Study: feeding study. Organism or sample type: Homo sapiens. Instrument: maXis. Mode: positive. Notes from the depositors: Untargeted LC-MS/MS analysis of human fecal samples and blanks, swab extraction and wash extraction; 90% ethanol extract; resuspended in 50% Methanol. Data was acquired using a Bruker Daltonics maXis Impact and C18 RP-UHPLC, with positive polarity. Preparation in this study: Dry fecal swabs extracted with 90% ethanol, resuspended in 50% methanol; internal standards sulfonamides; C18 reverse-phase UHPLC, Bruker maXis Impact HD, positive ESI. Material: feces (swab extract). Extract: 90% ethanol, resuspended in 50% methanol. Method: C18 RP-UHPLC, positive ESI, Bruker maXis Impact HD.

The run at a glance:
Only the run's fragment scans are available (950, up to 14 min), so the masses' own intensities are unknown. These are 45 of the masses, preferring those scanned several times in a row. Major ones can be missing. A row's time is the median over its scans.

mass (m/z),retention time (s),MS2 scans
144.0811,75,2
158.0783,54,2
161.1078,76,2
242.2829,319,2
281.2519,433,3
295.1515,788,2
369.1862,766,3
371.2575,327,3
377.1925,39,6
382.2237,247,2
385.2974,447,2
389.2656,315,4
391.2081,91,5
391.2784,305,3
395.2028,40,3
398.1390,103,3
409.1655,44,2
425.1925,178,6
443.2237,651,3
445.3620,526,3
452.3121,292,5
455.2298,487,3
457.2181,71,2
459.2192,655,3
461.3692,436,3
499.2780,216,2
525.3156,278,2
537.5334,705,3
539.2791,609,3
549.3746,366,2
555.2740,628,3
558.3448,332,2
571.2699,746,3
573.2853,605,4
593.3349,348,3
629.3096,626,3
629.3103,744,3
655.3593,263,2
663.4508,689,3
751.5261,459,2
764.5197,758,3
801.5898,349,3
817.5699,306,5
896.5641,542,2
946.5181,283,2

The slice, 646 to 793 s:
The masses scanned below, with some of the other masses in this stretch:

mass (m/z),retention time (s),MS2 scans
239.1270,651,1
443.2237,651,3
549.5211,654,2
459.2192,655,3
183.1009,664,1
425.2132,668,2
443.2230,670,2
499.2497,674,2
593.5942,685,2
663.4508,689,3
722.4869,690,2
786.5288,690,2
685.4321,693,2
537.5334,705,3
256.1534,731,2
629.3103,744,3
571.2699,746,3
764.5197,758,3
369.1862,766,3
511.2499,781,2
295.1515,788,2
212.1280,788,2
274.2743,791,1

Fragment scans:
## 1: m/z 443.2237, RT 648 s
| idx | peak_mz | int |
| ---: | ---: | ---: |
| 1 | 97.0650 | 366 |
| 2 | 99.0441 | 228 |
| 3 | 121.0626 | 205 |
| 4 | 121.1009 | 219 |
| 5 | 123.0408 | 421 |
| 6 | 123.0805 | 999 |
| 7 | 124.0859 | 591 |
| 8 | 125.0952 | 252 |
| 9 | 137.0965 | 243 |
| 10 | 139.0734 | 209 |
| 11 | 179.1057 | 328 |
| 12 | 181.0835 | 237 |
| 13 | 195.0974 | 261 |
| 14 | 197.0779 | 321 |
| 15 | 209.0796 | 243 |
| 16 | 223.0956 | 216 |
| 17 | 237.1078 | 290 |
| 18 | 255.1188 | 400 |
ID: Unknown.

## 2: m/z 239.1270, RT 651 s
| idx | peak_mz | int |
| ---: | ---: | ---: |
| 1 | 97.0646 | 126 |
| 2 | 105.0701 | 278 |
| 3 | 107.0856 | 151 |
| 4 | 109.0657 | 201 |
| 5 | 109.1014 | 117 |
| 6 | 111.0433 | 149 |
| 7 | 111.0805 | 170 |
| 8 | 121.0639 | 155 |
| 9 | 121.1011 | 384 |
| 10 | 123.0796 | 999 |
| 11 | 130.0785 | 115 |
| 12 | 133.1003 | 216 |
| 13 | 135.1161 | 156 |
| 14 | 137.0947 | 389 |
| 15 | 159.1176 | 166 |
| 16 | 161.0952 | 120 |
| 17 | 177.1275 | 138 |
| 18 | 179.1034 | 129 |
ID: Ion formula C13H19O4+; adduct and structure open. Estimated probability 0.96.
Ranked candidates for C13H18O4 [M+H]+:
  CC12C=CC3(OO1)C(C)(C)CCC(=O)C3(C)O2 (12%)
  something else (88%)
Assigned peaks:
  97.0646 C6H9O+
  105.0701 C8H9+
  107.0856 C8H11+
  109.0657 C7H9O+
  109.1014 C8H13+
  111.0433 C6H7O2+
  111.0805 C7H11O+
  121.0639 C8H9O+
  121.1011 C9H13+
  133.1003 C10H13+
  135.1161 C10H15+
  159.1176 C12H15+
  161.0952 C11H13O+
  177.1275 C12H17O+

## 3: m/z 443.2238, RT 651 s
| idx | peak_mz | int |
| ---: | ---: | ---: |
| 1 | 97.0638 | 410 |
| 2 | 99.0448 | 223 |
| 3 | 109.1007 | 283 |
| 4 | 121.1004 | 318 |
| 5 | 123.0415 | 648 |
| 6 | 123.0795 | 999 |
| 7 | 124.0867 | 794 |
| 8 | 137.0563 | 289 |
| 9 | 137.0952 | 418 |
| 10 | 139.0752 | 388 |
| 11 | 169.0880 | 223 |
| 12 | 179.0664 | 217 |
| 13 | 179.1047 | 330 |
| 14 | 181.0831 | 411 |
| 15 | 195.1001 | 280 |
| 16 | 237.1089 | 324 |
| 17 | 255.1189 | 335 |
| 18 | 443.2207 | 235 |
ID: Unknown.

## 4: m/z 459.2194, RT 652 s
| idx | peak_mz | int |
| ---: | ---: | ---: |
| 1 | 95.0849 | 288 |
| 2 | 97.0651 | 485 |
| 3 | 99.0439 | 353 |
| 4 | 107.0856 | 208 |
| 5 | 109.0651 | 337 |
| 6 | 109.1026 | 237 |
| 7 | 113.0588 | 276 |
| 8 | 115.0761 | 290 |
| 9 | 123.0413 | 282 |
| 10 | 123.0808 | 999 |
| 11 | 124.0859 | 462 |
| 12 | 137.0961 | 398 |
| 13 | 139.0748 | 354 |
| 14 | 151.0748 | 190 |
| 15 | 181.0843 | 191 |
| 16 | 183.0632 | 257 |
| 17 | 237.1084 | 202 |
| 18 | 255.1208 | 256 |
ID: By mass alone: 109.1026 C8H13+.

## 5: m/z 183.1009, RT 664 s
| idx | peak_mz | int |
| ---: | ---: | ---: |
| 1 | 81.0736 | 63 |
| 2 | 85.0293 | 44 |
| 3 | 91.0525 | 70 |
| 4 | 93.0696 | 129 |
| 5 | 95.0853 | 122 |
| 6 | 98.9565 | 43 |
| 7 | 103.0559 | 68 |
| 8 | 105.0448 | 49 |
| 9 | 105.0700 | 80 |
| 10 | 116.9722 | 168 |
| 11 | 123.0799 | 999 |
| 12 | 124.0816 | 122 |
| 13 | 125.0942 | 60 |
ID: Ion formula C10H15O3+; adduct and structure open. Estimated probability 0.99.
Assigned peaks:
  85.0293 C4H5O2+
  93.0696 C7H9+
  95.0853 C7H11+
  103.0559 C8H7+
  105.0700 C8H9+

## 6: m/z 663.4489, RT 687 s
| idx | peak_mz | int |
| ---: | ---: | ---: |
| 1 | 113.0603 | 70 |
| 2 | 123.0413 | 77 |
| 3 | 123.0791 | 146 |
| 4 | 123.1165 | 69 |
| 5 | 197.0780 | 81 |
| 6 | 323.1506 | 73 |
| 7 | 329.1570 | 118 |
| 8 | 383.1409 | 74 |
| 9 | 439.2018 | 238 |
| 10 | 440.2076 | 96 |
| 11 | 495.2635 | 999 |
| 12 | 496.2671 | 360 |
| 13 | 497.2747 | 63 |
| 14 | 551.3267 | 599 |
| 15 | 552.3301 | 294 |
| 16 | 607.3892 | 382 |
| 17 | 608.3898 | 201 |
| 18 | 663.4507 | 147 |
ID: [M+H]+ of C42H63O4P, probably Tris(2,4-di-tert-butylphenyl)phosphate, CC(C)(C)c1ccc(OP(=O)(Oc2ccc(C(C)(C)C)cc2C(C)(C)C)Oc2ccc(C(C)(C)C)cc2C(C)(C)C)c(C(C)(C)C)c1. Estimated probability 0.80. Class: Organic phosphoric acids and derivatives.
Ranked candidates for C42H63O4P [M+H]+:
  Tris(2,4-di-tert-butylphenyl)phosphate, CC(C)(C)c1ccc(OP(=O)(Oc2ccc(C(C)(C)C)cc2C(C)(C)C)Oc2ccc(C(C)(C)C)cc2C(C)(C)C)c(C(C)(C)C)c1 (80%)
  something else (20%)
Assigned peaks:
  123.1165 C9H15+
  383.1409 C22H24O4P+
  439.2018 C26H32O4P+
  495.2635 C30H40O4P+
  551.3267 C34H48O4P+
  607.3892 C38H56O4P+
  663.4507 C42H64O4P+ (precursor)

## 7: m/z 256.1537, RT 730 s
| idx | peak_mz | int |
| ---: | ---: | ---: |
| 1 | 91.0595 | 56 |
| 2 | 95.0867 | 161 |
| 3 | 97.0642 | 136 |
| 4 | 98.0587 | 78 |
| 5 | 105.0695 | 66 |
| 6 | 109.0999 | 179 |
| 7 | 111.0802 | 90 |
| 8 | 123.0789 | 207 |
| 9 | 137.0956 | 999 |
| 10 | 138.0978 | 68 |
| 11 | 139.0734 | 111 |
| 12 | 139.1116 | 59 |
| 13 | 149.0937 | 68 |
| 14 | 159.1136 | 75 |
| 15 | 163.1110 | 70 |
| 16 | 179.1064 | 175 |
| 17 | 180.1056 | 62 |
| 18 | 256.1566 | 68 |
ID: Ion formula C13H22NO4+; adduct and structure open. A better scan would help confirm this. Estimated probability 0.95.
Assigned peaks:
  95.0867 C7H11+
  97.0642 C6H9O+
  105.0695 C8H9+
  111.0802 C7H11O+
  137.0956 C9H13O+
  139.1116 C9H15O+
  163.1110 C11H15O+
  179.1064 C11H15O2+
  256.1566 C13H22NO4+ (precursor)

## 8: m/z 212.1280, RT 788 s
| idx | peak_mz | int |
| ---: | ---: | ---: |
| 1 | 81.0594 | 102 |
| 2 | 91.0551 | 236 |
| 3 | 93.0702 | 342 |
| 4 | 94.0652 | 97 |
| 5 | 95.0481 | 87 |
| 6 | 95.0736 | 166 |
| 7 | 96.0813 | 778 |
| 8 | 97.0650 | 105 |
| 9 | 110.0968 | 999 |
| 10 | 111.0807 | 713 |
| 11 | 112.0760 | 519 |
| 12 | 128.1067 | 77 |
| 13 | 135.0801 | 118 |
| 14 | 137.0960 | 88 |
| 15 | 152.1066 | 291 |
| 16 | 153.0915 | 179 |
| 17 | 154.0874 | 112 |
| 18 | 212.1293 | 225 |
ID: Ion formula C11H18NO3+; adduct and structure open. Estimated probability 0.99.
Assigned peaks:
  91.0551 C7H7+
  93.0702 C7H9+
  94.0652 C6H8N+
  95.0481 C6H7O+
  96.0813 C6H10N+
  97.0650 C6H9O+
  110.0968 C7H12N+
  111.0807 C7H11O+
  112.0760 C6H10NO+
  128.1067 C7H14NO+
  135.0801 C9H11O+
  137.0960 C9H13O+
  152.1066 C9H14NO+
  153.0915 C9H13O2+
  154.0874 C8H12NO2+
  212.1293 C11H18NO3+ (precursor)

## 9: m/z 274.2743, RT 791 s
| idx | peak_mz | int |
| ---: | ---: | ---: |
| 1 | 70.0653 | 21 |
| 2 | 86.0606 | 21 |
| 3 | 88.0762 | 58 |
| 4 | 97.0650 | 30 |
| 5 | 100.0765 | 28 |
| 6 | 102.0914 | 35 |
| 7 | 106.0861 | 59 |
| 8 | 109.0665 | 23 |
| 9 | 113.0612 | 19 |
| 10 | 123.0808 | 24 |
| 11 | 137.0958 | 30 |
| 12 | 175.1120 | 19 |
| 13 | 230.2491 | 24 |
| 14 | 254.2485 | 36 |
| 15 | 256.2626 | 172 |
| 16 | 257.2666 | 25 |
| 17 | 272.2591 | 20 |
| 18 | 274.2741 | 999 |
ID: Ion formula C16H36NO2+; adduct and structure open. Estimated probability 1.00.
Assigned peaks:
  97.0650 C6H9O+
  230.2491 C14H32NO+
  256.2626 C16H34NO+
  274.2741 C16H36NO2+ (precursor)

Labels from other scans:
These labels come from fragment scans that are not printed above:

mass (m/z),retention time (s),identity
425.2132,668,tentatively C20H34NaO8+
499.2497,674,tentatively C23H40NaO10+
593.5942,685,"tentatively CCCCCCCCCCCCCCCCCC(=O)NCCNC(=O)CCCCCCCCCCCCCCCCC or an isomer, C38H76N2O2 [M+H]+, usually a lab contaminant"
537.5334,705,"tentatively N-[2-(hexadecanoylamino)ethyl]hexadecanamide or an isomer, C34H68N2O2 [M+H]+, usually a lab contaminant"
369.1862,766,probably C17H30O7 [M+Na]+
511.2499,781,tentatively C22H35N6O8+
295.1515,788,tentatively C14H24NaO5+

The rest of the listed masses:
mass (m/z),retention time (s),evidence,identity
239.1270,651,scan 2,C13H19O4+
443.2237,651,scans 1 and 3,unknown
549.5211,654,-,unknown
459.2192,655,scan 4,unknown
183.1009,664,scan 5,C10H15O3+
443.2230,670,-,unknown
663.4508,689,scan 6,"likely Tris(2,4-di-tert-butylphenyl)phosphate, C42H63O4P [M+H]+, usually a lab contaminant"
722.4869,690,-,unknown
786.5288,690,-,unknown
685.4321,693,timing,"probably [M+Na]+ of the molecule that gives 663.4508 (likely Tris(2,4-di-tert-butylphenyl)phosphate), usually a lab contaminant"
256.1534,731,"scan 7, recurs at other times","probably C13H22NO4+ (perhaps background, or a peak's tail)"
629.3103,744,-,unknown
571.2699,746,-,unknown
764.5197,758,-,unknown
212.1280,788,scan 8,C11H18NO3+
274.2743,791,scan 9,C16H36NO2+

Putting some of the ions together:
- At 689 s, 2 masses probably come from one molecule, likely Tris(2,4-di-tert-butylphenyl)phosphate (C42H63O4P), usually a lab contaminant: 663.4508 [M+H]+ and 685.4321 [M+Na]+.